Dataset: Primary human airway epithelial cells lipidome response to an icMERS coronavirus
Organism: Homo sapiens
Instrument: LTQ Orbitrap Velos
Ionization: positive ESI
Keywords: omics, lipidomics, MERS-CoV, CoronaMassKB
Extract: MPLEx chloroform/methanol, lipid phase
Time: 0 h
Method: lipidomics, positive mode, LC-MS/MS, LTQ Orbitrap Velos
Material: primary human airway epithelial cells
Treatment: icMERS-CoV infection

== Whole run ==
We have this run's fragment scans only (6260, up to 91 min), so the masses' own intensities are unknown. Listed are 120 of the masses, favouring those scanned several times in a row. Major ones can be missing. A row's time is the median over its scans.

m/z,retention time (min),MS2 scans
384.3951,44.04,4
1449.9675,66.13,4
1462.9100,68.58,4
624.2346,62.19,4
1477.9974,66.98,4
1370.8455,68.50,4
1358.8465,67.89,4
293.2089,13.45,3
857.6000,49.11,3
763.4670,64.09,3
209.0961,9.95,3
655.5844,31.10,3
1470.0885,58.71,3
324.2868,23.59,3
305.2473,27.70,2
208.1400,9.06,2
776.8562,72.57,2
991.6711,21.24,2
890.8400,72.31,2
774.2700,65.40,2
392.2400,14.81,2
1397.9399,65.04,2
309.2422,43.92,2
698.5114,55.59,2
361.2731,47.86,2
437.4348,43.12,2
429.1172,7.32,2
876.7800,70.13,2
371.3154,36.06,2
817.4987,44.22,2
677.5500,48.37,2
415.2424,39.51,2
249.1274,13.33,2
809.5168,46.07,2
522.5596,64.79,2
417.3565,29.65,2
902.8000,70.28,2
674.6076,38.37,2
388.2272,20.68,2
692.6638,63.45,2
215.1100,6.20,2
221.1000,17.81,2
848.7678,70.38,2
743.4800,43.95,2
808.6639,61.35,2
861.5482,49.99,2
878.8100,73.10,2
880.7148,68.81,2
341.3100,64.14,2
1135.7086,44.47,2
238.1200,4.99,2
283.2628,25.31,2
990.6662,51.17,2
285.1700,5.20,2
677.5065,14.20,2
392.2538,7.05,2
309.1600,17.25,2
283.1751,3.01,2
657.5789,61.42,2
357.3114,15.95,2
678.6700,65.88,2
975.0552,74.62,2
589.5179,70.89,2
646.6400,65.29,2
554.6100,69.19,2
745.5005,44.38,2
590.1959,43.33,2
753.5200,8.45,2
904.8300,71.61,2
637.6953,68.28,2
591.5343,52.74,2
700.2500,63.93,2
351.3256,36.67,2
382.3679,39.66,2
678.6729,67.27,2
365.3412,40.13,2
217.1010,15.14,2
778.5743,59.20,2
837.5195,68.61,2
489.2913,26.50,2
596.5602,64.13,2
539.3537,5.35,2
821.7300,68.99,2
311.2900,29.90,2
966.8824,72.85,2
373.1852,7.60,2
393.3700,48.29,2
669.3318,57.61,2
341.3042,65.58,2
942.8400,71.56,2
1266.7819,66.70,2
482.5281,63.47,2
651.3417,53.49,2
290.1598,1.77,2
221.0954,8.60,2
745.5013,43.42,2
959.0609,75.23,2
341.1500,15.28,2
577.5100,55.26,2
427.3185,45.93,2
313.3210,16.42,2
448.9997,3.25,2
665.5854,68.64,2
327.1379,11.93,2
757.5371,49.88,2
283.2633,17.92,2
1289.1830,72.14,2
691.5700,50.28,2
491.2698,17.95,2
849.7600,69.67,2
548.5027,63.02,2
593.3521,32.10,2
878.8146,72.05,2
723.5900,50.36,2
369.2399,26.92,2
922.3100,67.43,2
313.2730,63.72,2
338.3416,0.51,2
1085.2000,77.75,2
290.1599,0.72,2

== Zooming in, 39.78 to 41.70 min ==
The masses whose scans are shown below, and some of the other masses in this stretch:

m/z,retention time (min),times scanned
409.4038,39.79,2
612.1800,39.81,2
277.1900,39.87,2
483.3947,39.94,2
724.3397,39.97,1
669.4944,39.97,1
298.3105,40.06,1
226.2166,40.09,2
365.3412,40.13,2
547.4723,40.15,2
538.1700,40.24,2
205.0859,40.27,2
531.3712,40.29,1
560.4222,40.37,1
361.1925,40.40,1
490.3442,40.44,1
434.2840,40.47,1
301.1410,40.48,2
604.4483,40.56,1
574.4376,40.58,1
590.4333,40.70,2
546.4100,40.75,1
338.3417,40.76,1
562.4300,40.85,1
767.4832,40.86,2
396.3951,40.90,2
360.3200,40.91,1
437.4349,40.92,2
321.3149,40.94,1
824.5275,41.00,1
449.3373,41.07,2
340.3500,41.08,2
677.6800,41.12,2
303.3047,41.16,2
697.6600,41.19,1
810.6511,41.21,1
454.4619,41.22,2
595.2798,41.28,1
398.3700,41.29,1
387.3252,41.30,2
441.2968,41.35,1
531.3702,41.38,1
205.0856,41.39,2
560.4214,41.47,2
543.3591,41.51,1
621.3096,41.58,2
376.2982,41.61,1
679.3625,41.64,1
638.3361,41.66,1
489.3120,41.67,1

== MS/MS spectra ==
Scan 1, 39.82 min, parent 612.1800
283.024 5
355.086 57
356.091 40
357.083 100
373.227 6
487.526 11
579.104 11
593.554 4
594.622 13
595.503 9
Likely siloxane background ion. This scan alone may not settle the call.

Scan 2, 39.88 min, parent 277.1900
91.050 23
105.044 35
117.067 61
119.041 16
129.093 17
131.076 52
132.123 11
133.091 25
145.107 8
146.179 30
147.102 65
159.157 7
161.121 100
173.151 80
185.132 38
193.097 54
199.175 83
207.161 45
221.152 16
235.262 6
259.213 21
Fragments with one fitting formula: 105.044 C6H5N2+.

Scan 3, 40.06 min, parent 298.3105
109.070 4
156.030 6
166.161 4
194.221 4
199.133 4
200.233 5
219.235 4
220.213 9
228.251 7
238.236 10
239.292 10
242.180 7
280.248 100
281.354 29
Tentative composition C19H40NO+.

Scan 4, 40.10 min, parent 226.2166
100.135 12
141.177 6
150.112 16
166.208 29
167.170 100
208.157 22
Tentative composition C14H28NO+. This scan alone may not settle the call. Much of the strong signal is not assigned to this ion.

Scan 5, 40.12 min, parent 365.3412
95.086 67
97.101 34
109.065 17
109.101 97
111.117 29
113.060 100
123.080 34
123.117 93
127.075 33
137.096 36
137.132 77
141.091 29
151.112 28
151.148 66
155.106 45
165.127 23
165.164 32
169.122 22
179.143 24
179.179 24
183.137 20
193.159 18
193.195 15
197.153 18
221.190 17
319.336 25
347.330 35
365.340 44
Composition C24H45O2+; not identified further.
Assigned peaks:
365.340 = C24H45O2+ precursor
347.330 = C24H43O+
319.336 = C23H43+
221.190 = C15H25O+
197.153 = C12H21O2+
193.195 = C14H25+
193.159 = C13H21O+
183.137 = C11H19O2+
179.179 = C13H23+
179.143 = C12H19O+
169.122 = C10H17O2+
165.164 = C12H21+
165.127 = C11H17O+
155.106 = C9H15O2+
151.148 = C11H19+
151.112 = C10H15O+
141.091 = C8H13O2+
137.132 = C10H17+
137.096 = C9H13O+
127.075 = C7H11O2+
123.117 = C9H15+
123.080 = C8H11O+
113.060 = C6H9O2+
111.117 = C8H15+
109.101 = C8H13+
109.065 = C7H9O+
97.101 = C7H13+
95.086 = C7H11+

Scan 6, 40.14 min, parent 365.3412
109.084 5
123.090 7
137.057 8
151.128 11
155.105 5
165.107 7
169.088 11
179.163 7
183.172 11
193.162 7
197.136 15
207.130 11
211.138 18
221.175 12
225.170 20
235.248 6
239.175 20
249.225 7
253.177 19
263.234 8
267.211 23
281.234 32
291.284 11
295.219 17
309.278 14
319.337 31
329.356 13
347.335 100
Tentative composition C24H45O2+. Much of the strong signal is not assigned to this ion.

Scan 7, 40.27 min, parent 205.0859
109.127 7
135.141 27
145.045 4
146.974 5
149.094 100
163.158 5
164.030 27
Tentative composition C12H13O3+. This scan alone may not settle the call. Much of the strong signal is not assigned to this ion.

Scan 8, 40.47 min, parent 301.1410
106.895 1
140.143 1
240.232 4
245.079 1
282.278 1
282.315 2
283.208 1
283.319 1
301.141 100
Precursor loses C4H8 to 245.079. Fragments with one fitting formula: 140.143 C9H18N+.

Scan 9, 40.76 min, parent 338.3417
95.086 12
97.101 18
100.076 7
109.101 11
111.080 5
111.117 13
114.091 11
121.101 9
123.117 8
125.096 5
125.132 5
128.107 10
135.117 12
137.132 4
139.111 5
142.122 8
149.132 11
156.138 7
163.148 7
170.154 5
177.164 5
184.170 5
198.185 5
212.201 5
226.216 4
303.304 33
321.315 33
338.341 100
Likely formula C22H43NO ([M+H]+, ion C22H44NO+). Class: Fatty Acyls.
Assigned peaks:
338.341 = C22H44NO+ precursor
321.315 = C22H41O+
303.304 = C22H39+
226.216 = C14H28NO+
212.201 = C13H26NO+
198.185 = C12H24NO+
184.170 = C11H22NO+
177.164 = C13H21+
170.154 = C10H20NO+
163.148 = C12H19+
156.138 = C9H18NO+
149.132 = C11H17+
142.122 = C8H16NO+
139.111 = C9H15O+
137.132 = C10H17+
135.117 = C10H15+
128.107 = C7H14NO+
125.132 = C9H17+
125.096 = C8H13O+
123.117 = C9H15+
121.101 = C9H13+
114.091 = C6H12NO+
111.117 = C8H15+
111.080 = C7H11O+
109.101 = C8H13+
100.076 = C5H10NO+
97.101 = C7H13+
95.086 = C7H11+

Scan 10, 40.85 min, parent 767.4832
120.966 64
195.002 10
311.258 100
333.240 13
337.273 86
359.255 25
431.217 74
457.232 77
Likely formula C40H73O10P ([M+Na]+, ion C40H73NaO10P+). Class: Glycerophospholipids.
Assigned peaks:
337.273 = C21H37O3+
333.240 = C19H34NaO3+
311.258 = C19H35O3+
195.002 = C3H9NaO6P+

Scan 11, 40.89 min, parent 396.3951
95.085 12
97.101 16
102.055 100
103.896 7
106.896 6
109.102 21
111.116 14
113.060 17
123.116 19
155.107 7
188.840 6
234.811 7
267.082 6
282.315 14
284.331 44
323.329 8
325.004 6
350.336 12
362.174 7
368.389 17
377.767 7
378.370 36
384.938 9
Fragments with one fitting formula: 155.107 C9H15O2+, 123.116 C9H15+, 111.116 C8H15+, 109.102 C8H13+, 102.055 C4H8NO2+, 97.101 C7H13+, 95.085 C7H11+.

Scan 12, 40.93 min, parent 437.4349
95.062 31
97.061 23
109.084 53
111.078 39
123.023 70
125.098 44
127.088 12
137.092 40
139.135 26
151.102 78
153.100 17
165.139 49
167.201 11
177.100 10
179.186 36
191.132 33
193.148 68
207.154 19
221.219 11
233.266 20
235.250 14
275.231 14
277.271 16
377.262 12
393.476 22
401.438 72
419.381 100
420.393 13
Composition C29H57O2+; not identified further. This scan alone may not settle the call. Much of the strong signal is not assigned to this ion.

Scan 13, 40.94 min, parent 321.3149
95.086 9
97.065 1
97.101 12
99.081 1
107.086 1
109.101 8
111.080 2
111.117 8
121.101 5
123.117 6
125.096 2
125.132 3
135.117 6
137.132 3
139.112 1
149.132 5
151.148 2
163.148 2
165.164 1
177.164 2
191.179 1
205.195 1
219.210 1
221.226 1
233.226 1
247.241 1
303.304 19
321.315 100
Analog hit: Lactobacillic acid | CCCCCCC1CC1CCCCCCCCCC(=O)O | [M+H-H2O]+ | delta +42.0470 | +C3H6. That gives C22H41O+.
Assigned peaks:
321.315 = C22H41O+ precursor
303.304 = C22H39+
247.241 = C18H31+
233.226 = C17H29+
221.226 = C16H29+
219.210 = C16H27+
205.195 = C15H25+
191.179 = C14H23+
177.164 = C13H21+
165.164 = C12H21+
163.148 = C12H19+
151.148 = C11H19+
149.132 = C11H17+
139.112 = C9H15O+
137.132 = C10H17+
135.117 = C10H15+
125.132 = C9H17+
125.096 = C8H13O+
123.117 = C9H15+
121.101 = C9H13+
111.117 = C8H15+
111.080 = C7H11O+
109.101 = C8H13+
107.086 = C8H11+
99.081 = C6H11O+
97.101 = C7H13+
97.065 = C6H9O+
95.086 = C7H11+

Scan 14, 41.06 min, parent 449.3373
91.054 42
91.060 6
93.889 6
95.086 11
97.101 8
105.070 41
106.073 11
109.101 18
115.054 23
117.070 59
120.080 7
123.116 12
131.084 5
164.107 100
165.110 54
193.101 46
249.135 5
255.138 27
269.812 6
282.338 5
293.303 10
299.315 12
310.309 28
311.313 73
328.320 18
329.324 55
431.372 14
Fragments with one fitting formula: 123.116 C9H15+, 120.080 C8H10N+, 117.070 C9H9+, 115.054 C9H7+, 109.101 C8H13+, 105.070 C8H9+, 97.101 C7H13+, 95.086 C7H11+, 91.054 C7H7+.

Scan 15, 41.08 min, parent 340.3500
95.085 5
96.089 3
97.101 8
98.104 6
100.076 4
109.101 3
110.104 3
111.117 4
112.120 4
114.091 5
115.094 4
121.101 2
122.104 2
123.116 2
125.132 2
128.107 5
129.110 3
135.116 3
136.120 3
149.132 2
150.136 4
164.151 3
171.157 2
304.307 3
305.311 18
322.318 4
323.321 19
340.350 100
Fragments with one fitting formula: 135.116 C10H15+, 125.132 C9H17+, 123.116 C9H15+, 121.101 C9H13+, 111.117 C8H15+, 109.101 C8H13+, 97.101 C7H13+, 95.085 C7H11+.

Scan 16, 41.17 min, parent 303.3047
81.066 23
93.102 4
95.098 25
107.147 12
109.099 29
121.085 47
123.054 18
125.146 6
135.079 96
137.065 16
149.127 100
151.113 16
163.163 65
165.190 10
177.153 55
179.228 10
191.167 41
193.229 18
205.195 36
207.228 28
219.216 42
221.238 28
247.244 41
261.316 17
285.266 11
Composition C22H39+; not identified further. This scan alone may not settle the call. Much of the strong signal is not assigned to this ion.

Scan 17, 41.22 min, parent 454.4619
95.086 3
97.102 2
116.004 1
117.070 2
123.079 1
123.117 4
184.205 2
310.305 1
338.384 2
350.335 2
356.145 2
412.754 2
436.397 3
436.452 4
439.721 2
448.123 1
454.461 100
Tentative composition C29H60NO2+.

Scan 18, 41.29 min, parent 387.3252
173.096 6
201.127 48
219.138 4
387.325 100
Tentative composition C26H43O2+.
Assigned peaks:
387.325 = C26H43O2+ precursor
219.138 = C14H19O2+
201.127 = C14H17O+
173.096 = C12H13O+

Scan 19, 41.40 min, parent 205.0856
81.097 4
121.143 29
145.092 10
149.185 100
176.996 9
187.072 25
Composition C12H13O3+; not identified further. This scan alone may not settle the call. Much of the strong signal is not assigned to this ion.

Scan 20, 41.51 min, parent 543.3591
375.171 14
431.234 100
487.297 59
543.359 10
Likely formula C33H51O4P ([M+H]+, ion C33H52O4P+).
Possible structures for C33H51O4P [M+H]+ (probability):
CCC(C)OP1(=O)Oc2c(cc(C(C)(C)C)cc2C(C)(C)C)Cc2cc(C(C)(C)C)cc(C(C)(C)C)c2O1 (0.14)
something else (0.86)
Assigned peaks:
543.359 = C33H52O4P+ precursor
487.297 = C29H44O4P+
431.234 = C25H36O4P+
375.171 = C21H28O4P+

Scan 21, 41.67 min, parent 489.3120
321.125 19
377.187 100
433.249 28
Likely formula C29H45O4P ([M+H]+, ion C29H46O4P+).
Possible structures for C29H45O4P [M+H]+ (probability):
bis(2,4-ditert-butylphenyl) methyl phosphate, COP(=O)(Oc1ccc(C(C)(C)C)cc1C(C)(C)C)Oc1ccc(C(C)(C)C)cc1C(C)(C)C (0.30)
something else (0.70)
Assigned peaks:
433.249 = C25H38O4P+
377.187 = C21H30O4P+
321.125 = C17H22O4P+

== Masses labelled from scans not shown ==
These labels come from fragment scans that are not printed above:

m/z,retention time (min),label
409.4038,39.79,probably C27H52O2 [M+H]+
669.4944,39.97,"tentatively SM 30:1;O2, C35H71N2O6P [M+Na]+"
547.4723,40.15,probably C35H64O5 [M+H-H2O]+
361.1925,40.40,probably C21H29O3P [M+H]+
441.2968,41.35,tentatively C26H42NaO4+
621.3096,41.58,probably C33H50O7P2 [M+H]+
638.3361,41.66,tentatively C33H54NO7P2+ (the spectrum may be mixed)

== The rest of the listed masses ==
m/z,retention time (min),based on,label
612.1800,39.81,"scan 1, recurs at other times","probably a siloxane background ion (perhaps background, or a peak's tail)"
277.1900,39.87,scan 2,unlabelled
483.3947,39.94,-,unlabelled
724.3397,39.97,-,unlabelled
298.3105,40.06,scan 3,tentatively C19H40NO+
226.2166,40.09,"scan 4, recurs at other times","tentatively C14H28NO+ (the spectrum may be mixed) (perhaps background, or a peak's tail)"
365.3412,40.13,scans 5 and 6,C24H45O2+
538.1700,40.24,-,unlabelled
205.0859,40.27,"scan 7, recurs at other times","tentatively C12H13O3+ (the spectrum may be mixed) (perhaps background, or a peak's tail)"
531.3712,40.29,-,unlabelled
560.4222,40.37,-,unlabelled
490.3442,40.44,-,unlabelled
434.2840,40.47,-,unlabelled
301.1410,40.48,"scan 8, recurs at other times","unlabelled (perhaps background, or a peak's tail)"
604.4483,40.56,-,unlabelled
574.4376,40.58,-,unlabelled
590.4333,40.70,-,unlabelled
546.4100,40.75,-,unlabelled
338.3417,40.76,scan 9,probably C22H43NO [M+H]+
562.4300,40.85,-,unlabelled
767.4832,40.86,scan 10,probably C40H73O10P [M+Na]+
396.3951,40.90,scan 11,unlabelled
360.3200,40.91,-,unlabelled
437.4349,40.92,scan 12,probably C29H57O2+ (the spectrum may be mixed)
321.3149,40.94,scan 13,C22H41O+
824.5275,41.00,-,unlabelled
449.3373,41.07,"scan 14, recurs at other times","unlabelled (perhaps background, or a peak's tail)"
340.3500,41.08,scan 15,unlabelled
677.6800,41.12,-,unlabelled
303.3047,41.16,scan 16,probably C22H39+ (the spectrum may be mixed)
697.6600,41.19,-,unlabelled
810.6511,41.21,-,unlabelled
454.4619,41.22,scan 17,tentatively C29H60NO2+
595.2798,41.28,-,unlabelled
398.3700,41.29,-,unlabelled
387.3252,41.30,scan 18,tentatively C26H43O2+
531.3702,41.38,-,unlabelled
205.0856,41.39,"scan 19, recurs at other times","probably C12H13O3+ (the spectrum may be mixed) (perhaps background, or a peak's tail)"
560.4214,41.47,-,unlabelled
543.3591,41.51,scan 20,probably C33H51O4P [M+H]+
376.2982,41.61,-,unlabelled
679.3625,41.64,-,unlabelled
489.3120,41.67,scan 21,probably C29H45O4P [M+H]+